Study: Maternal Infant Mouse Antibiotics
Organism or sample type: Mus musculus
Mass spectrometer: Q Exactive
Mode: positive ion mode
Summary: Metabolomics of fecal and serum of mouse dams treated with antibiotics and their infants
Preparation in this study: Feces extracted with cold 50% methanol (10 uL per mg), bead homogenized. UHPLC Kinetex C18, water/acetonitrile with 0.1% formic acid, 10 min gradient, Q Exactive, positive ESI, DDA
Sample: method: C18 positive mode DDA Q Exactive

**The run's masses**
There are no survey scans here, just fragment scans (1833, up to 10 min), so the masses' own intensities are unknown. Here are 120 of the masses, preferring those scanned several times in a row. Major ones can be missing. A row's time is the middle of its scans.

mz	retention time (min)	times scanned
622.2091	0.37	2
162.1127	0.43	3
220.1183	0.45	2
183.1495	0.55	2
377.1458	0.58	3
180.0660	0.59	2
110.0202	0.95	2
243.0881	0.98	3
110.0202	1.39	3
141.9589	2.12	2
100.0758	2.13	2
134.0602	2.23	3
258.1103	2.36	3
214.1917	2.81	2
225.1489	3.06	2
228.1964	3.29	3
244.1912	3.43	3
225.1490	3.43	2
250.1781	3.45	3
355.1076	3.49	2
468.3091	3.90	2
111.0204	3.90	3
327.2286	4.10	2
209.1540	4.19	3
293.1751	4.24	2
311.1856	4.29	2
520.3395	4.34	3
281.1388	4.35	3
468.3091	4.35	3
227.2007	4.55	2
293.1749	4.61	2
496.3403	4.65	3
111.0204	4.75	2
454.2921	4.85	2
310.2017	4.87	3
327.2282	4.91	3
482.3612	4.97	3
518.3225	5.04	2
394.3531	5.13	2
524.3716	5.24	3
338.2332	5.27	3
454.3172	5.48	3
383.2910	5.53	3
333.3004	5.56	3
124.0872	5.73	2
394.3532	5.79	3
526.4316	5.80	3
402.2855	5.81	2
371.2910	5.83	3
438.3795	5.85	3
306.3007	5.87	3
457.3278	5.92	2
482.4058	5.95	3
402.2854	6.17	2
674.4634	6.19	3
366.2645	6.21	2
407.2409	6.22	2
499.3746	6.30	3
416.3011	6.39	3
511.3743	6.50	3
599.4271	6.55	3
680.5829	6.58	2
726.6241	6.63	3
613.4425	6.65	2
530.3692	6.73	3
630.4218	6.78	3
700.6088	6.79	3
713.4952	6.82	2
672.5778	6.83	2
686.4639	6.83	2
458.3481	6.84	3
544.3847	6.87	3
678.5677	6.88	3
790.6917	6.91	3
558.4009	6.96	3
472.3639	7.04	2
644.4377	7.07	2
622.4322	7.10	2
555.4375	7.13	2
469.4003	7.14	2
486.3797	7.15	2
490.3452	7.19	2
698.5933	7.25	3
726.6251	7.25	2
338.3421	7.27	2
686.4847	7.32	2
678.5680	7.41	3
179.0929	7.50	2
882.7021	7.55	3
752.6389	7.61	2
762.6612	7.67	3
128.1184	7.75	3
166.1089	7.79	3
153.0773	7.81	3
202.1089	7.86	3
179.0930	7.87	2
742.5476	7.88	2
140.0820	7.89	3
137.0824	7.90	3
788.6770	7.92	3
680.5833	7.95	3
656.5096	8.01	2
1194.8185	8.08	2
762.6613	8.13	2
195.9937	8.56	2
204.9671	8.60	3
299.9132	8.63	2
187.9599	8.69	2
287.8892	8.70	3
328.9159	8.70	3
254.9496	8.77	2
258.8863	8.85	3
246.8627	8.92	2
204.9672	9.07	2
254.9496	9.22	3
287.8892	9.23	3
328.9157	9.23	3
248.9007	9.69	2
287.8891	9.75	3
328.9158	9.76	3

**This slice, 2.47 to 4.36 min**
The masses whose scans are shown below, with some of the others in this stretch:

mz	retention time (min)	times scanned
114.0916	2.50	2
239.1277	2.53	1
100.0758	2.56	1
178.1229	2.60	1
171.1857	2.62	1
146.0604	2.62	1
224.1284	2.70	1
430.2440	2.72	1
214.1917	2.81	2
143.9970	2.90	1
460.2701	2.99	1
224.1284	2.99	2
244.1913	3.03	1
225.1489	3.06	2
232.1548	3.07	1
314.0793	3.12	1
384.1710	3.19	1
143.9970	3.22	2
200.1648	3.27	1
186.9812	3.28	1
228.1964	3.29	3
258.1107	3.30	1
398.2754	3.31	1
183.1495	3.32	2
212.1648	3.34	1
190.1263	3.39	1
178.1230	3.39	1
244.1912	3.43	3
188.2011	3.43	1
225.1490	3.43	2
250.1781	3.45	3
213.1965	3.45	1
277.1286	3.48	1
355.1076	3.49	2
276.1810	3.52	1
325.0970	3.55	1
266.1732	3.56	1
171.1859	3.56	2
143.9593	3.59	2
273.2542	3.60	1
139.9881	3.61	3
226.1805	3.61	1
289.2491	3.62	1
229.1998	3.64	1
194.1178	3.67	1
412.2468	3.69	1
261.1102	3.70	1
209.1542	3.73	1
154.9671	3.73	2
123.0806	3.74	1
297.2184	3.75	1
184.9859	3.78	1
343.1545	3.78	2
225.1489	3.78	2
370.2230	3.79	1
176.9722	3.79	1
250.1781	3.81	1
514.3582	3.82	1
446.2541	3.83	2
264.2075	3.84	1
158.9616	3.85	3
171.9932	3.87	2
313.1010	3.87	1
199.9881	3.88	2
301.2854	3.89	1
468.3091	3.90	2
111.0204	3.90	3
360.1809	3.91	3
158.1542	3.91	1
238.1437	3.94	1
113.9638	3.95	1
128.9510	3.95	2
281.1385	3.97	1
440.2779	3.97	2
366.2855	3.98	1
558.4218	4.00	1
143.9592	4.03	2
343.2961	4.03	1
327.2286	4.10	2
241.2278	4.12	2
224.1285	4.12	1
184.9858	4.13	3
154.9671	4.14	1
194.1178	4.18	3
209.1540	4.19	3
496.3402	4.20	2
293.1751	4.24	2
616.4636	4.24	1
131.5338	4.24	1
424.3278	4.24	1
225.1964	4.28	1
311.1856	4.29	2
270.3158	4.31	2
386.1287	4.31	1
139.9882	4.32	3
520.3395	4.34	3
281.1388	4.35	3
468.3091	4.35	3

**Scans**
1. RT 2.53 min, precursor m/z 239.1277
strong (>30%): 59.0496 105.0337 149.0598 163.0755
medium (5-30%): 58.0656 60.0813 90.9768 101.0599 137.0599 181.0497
Best ion formula, uncertain: C13H19O4+.
Peak formulas, by exact mass: 59.0496: C3H7O+; 101.0599: C5H9O2+; 105.0337: C7H5O+; 137.0599: C8H9O2+; 149.0598: C9H9O2+; 163.0755: C10H11O2+; 181.0497: C9H9O4+

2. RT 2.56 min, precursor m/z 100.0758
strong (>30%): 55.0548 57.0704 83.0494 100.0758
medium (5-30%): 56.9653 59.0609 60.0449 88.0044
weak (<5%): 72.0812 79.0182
Ion formula C5H10NO+; adduct and structure open.
Peak formulas, by exact mass: 55.0548: C4H7+; 57.0704: C4H9+; 60.0449: C2H6NO+; 72.0812: C4H10N+; 83.0494: C5H7O+; 100.0758: C5H10NO+ (precursor)

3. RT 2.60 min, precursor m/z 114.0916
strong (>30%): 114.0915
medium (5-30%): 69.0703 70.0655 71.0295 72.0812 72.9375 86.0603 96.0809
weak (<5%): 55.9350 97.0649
Likely formula C6H11NO ([M+H]+, ion C6H12NO+).
Possible structures for C6H11NO [M+H]+ (probability): 3-iminohexan-2-one, CCCC(=N)C(C)=O 0.08; 2-Acetylpyrrolidine, CC(=O)C1CCCN1 0.05; 5-iminohexan-2-one, CC(=N)CCC(C)=O 0.03; other 0.84
Peak formulas, by exact mass: 69.0703: C5H9+; 70.0655: C4H8N+; 72.0812: C4H10N+; 86.0603: C4H8NO+; 96.0809: C6H10N+; 97.0649: C6H9O+; 114.0915: C6H12NO+ (precursor)

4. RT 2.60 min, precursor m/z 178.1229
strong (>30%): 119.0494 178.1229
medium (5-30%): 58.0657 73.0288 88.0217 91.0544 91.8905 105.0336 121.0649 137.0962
[M]+ of C11H16NO; best candidate, uncertain: trimethyl(phenacyl)azanium, C[N+](C)(C)CC(=O)c1ccccc1.
Possible structures for C11H16NO [M]+ (probability): trimethyl(phenacyl)azanium, C[N+](C)(C)CC(=O)c1ccccc1 0.53; other 0.47
Peak formulas, by exact mass: 58.0657: C3H8N+; 91.0544: C7H7+; 105.0336: C7H5O+; 119.0494: C8H7O+; 121.0649: C8H9O+; 137.0962: C9H13O+; 178.1229: C11H16NO+ (precursor)

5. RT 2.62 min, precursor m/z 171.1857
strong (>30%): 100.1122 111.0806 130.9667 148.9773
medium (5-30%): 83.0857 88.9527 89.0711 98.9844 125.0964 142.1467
Likely formula C10H22N2 ([M+H]+, ion C10H23N2+). Much of the strong signal is not assigned to this ion.

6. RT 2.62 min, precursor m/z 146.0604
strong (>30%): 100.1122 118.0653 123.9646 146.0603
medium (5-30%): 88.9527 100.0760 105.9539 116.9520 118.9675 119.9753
Ion formula C9H8NO+; adduct and structure open.

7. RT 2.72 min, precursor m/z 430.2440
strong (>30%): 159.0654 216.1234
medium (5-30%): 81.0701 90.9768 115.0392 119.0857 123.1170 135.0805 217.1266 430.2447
Likely formula C21H35NO8 ([M+H]+, ion C21H36NO8+). Class: Carboxylic acids and derivatives.
Possible structures for C21H35NO8 [M+H]+ (probability): COC(=O)CCC(=O)OCCN1C(C)(C)CC(OC(=O)CCC(=O)OC)CC1(C)C 0.57; other 0.43
Peak formulas, by exact mass: 81.0701: C6H9+; 115.0392: C5H7O3+; 119.0857: C9H11+; 123.1170: C9H15+; 135.0805: C9H11O+; 159.0654: C7H11O4+; 216.1234: C10H18NO4+; 430.2447: C21H36NO8+ (precursor)

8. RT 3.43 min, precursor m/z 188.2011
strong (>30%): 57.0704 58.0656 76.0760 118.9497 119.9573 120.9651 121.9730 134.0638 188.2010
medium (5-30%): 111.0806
Likely formula C11H25NO ([M+H]+, ion C11H26NO+). Much of the strong signal is not assigned to this ion.

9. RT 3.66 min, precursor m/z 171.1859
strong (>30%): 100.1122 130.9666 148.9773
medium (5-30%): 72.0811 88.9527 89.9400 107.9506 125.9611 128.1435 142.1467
Likely formula C10H22N2 ([M+H]+, ion C10H23N2+). Much of the strong signal is not assigned to this ion.

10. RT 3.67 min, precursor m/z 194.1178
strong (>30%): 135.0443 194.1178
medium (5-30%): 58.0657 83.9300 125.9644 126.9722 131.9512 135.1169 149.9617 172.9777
Ion formula C11H16NO2+; adduct and structure open. This scan alone may not settle the call.

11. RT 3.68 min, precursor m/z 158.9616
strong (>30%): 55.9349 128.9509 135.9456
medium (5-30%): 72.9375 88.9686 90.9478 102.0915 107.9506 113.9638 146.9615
Reads as salt cluster ion.

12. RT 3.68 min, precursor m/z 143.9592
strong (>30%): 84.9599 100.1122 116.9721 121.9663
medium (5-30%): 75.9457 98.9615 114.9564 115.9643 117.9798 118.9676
Reads as inorganic or metal-containing ion.

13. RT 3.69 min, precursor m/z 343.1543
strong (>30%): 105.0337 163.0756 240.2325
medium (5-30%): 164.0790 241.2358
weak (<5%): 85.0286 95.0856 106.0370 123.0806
[M+H]+ of C20H22O5; best candidate, uncertain: Di(propylene glycol) dibenzoate, CC(COCC(C)OC(=O)c1ccccc1)OC(=O)c1ccccc1. Class: Benzene and substituted derivatives.
Possible structures for C20H22O5 [M+H]+ (probability): Di(propylene glycol) dibenzoate, CC(COCC(C)OC(=O)c1ccccc1)OC(=O)c1ccccc1 0.58; 2-(2-benzoyloxypropoxy)propyl benzoate, CC(COC(=O)c1ccccc1)OCC(C)OC(=O)c1ccccc1 0.11; 3-(3-benzoyloxypropoxy)propyl benzoate, O=C(OCCCOCCCOC(=O)c1ccccc1)c1ccccc1 0.10; 2-(1-benzoyloxypropan-2-yloxy)propyl benzoate, CC(COC(=O)c1ccccc1)OC(C)COC(=O)c1ccccc1 0.09; other 0.12
Peak formulas, by exact mass: 85.0286: C4H5O2+; 105.0337: C7H5O+; 163.0756: C10H11O2+

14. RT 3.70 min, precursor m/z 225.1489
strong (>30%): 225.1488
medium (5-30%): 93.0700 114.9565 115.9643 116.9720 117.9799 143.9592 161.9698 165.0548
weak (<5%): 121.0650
Best ion formula, uncertain: C13H21O3+. This ion alone may not settle the call.

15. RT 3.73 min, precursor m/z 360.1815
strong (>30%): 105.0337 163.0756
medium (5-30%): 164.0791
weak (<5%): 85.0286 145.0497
[M+NH4]+ of C20H22O5; best candidate, uncertain: Di(propylene glycol) dibenzoate, CC(COCC(C)OC(=O)c1ccccc1)OC(=O)c1ccccc1. Class: Benzene and substituted derivatives.
Possible structures for C20H22O5 [M+NH4]+ (probability): Di(propylene glycol) dibenzoate, CC(COCC(C)OC(=O)c1ccccc1)OC(=O)c1ccccc1 0.63; 2-(2-benzoyloxypropoxy)propyl benzoate, CC(COC(=O)c1ccccc1)OCC(C)OC(=O)c1ccccc1 0.14; 2-(1-benzoyloxypropan-2-yloxy)propyl benzoate, CC(COC(=O)c1ccccc1)OC(C)COC(=O)c1ccccc1 0.06; 3-(3-benzoyloxypropoxy)propyl benzoate, O=C(OCCCOCCCOC(=O)c1ccccc1)c1ccccc1 0.04; other 0.13
Peak formulas, by exact mass: 105.0337: C7H5O+; 163.0756: C10H11O2+

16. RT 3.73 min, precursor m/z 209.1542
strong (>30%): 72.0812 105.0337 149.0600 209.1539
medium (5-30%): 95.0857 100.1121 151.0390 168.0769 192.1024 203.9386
Ion formula C13H21O2+; adduct and structure open. This scan alone may not settle the call. Much of the strong signal is not assigned to this ion.

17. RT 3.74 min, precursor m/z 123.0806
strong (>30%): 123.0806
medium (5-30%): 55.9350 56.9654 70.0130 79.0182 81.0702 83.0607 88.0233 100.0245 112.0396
Likely formula C8H10O ([M+H]+, ion C8H11O+).

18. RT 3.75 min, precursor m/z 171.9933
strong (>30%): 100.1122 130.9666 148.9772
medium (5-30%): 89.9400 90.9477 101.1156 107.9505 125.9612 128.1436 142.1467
Reads as iron adduct ion (FeC4H8N2O2+).

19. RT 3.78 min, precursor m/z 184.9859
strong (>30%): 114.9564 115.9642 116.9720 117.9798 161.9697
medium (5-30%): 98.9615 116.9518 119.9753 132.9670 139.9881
Reads as inorganic or metal-containing ion.

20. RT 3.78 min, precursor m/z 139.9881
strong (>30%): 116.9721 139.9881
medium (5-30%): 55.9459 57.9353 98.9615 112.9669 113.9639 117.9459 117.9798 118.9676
Reads as inorganic or metal-containing ion.

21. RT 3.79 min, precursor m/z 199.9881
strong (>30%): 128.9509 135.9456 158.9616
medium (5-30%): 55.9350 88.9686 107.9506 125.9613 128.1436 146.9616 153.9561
Reads as inorganic or metal-containing ion.

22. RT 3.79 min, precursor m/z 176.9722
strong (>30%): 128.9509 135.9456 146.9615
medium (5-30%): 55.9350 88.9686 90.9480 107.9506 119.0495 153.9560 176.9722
Reads as inorganic or metal-containing ion.

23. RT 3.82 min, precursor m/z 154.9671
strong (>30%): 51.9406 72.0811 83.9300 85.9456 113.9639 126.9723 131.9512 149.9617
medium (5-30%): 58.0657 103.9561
Reads as inorganic or metal-containing ion.

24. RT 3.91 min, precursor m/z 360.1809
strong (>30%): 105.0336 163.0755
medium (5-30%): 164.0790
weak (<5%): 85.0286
[M+NH4]+ of C20H22O5; best candidate, uncertain: Di(propylene glycol) dibenzoate, CC(COCC(C)OC(=O)c1ccccc1)OC(=O)c1ccccc1. Class: Benzene and substituted derivatives.
Possible structures for C20H22O5 [M+NH4]+ (probability): Di(propylene glycol) dibenzoate, CC(COCC(C)OC(=O)c1ccccc1)OC(=O)c1ccccc1 0.62; 2-(2-benzoyloxypropoxy)propyl benzoate, CC(COC(=O)c1ccccc1)OCC(C)OC(=O)c1ccccc1 0.14; 2-(1-benzoyloxypropan-2-yloxy)propyl benzoate, CC(COC(=O)c1ccccc1)OC(C)COC(=O)c1ccccc1 0.06; 3-(3-benzoyloxypropoxy)propyl benzoate, O=C(OCCCOCCCOC(=O)c1ccccc1)c1ccccc1 0.04; other 0.14
Peak formulas, by exact mass: 105.0336: C7H5O+; 163.0755: C10H11O2+

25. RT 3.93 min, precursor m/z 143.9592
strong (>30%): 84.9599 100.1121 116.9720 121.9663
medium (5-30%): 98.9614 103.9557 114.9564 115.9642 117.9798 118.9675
Reads as inorganic or metal-containing ion.

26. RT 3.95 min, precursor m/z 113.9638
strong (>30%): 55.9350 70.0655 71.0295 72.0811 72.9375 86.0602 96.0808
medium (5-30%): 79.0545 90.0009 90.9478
Not annotated.

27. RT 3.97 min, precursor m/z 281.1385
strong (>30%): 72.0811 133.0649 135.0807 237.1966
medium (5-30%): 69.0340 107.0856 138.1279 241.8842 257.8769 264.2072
Ion formula C15H21O5+; adduct and structure open. This scan alone may not settle the call. Much of the strong signal is not assigned to this ion.

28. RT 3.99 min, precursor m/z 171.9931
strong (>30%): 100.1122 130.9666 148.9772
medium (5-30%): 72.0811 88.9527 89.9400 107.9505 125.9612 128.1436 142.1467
Reads as iron adduct ion (FeC4H8N2O2+).

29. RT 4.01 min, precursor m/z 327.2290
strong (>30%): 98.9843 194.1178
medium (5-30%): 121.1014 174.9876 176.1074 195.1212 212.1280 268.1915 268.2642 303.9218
Best ion formula, uncertain: C17H31N2O4+.
Peak formulas, by exact mass: 121.1014: C9H13+; 176.1074: C11H14NO+; 194.1178: C11H16NO2+; 212.1280: C11H18NO3+; 268.1915: C15H26NO3+

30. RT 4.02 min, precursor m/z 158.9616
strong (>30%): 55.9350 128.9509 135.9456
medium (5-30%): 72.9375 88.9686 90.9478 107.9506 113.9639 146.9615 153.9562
Reads as salt cluster ion.

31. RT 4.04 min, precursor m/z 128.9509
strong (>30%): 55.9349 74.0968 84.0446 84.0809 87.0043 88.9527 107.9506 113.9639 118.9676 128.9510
Unknown.

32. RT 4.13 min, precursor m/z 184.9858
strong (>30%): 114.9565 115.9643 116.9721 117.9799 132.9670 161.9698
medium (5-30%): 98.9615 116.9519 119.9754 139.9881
Reads as inorganic or metal-containing ion.

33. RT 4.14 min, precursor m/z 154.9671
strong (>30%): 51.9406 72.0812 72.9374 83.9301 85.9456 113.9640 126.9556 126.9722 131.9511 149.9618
Reads as inorganic or metal-containing ion.

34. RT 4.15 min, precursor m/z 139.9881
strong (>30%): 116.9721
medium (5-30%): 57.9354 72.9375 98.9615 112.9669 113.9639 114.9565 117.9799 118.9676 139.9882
Reads as inorganic or metal-containing ion.

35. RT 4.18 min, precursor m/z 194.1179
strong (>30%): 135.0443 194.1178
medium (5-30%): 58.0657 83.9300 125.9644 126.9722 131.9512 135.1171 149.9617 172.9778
Best ion formula, uncertain: C11H16NO2+. This scan alone may not settle the call.

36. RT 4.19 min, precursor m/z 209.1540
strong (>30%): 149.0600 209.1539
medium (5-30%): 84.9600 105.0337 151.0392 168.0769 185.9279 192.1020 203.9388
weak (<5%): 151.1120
Best ion formula, uncertain: C13H21O2+. This scan alone may not settle the call.

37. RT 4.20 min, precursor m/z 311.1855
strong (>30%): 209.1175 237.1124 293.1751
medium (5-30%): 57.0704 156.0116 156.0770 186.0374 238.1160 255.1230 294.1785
Best ion formula, uncertain: C17H27O5+.
Peak formulas, by exact mass: 57.0704: C4H9+; 209.1175: C12H17O3+; 237.1124: C13H17O4+; 255.1230: C13H19O5+; 293.1751: C17H25O4+

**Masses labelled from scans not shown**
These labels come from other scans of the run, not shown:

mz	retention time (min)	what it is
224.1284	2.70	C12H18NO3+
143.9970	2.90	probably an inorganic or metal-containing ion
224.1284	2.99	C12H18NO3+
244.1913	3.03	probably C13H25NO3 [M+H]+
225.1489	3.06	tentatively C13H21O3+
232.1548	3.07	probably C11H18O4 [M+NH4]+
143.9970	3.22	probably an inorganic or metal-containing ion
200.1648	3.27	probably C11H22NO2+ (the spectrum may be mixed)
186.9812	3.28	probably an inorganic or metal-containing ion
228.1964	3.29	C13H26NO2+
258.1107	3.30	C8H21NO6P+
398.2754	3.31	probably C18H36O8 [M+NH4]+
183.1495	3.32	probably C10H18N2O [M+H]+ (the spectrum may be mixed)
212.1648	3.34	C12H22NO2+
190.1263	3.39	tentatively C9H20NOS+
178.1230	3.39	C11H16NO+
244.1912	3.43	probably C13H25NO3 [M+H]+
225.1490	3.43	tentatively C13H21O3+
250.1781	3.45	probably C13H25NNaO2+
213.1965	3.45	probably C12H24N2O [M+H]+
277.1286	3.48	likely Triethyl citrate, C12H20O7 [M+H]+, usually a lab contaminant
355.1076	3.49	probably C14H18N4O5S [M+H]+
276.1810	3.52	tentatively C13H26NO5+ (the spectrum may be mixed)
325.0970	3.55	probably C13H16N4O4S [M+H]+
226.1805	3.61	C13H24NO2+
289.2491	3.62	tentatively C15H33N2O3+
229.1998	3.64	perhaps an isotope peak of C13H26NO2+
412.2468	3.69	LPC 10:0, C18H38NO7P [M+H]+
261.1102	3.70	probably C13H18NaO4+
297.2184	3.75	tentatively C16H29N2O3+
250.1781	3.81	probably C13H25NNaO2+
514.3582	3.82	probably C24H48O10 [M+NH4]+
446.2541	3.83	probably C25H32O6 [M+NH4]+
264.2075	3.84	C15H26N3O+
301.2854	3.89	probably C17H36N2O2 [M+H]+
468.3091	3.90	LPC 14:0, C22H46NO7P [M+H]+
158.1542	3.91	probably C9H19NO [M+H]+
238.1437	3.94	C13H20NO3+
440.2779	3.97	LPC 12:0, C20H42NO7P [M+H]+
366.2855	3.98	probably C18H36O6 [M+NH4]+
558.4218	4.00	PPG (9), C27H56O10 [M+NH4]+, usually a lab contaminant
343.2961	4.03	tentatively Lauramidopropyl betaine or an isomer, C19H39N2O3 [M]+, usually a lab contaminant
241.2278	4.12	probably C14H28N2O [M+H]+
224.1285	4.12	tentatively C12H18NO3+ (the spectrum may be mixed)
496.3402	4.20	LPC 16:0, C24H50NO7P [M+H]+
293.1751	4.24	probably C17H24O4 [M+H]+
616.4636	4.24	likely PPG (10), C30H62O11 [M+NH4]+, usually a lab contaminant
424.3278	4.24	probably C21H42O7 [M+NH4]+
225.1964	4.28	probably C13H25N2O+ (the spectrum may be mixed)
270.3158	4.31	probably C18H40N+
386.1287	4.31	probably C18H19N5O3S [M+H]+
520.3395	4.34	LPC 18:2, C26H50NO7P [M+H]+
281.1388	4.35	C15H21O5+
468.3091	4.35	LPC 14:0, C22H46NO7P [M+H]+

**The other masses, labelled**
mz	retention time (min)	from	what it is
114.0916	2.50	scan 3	probably C6H11NO [M+H]+
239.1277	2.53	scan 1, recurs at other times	tentatively C13H19O4+ (perhaps background, or a peak's tail)
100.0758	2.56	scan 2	C5H10NO+
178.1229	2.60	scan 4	tentatively trimethyl(phenacyl)azanium, C11H16NO [M]+
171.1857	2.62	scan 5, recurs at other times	probably C10H22N2 [M+H]+ (the spectrum may be mixed) (perhaps background, or a peak's tail)
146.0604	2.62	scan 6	probably C9H8NO+
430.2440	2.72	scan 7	probably C21H35NO8 [M+H]+
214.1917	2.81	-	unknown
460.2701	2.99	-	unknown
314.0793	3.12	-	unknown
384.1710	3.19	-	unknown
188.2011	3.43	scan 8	probably C11H25NO [M+H]+ (the spectrum may be mixed)
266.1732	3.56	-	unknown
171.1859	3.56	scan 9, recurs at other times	probably C10H22N2 [M+H]+ (the spectrum may be mixed) (perhaps background, or a peak's tail)
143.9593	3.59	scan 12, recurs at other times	probably an inorganic or metal-containing ion (perhaps background, or a peak's tail)
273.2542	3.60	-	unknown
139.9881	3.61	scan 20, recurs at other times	probably an inorganic or metal-containing ion (perhaps background, or a peak's tail)
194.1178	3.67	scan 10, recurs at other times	probably C11H16NO2+ (perhaps background, or a peak's tail)
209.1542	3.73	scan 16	probably C13H21O2+ (the spectrum may be mixed)
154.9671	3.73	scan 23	probably an inorganic or metal-containing ion
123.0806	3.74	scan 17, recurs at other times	probably C8H10O [M+H]+ (perhaps background, or a peak's tail)
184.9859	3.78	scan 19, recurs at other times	probably an inorganic or metal-containing ion (perhaps background, or a peak's tail)
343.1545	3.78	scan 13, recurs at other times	tentatively Di(propylene glycol) dibenzoate, C20H22O5 [M+H]+, usually a lab contaminant (perhaps background, or a peak's tail)
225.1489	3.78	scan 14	tentatively C13H21O3+
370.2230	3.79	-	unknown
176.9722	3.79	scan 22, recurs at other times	probably an inorganic or metal-containing ion (perhaps background, or a peak's tail)
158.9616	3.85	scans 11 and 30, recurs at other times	probably a salt cluster ion (perhaps background, or a peak's tail)
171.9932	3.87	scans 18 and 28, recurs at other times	probably an iron adduct ion (perhaps background, or a peak's tail)
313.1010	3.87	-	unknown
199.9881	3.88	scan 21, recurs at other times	probably an inorganic or metal-containing ion (perhaps background, or a peak's tail)
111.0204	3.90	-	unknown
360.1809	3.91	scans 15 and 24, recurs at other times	tentatively Di(propylene glycol) dibenzoate, C20H22O5 [M+NH4]+, usually a lab contaminant (perhaps background, or a peak's tail)
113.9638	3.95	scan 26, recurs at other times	unknown (perhaps background, or a peak's tail)
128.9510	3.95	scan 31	unknown
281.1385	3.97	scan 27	probably C15H21O5+ (the spectrum may be mixed)
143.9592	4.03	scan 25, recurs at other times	probably an inorganic or metal-containing ion (perhaps background, or a peak's tail)
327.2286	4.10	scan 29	tentatively C17H31N2O4+
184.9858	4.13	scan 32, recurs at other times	probably an inorganic or metal-containing ion (perhaps background, or a peak's tail)
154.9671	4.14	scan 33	probably an inorganic or metal-containing ion
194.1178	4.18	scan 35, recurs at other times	tentatively C11H16NO2+ (perhaps background, or a peak's tail)
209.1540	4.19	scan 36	tentatively C13H21O2+
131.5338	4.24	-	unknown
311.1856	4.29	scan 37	tentatively C17H27O5+
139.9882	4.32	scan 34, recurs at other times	probably an inorganic or metal-containing ion (perhaps background, or a peak's tail)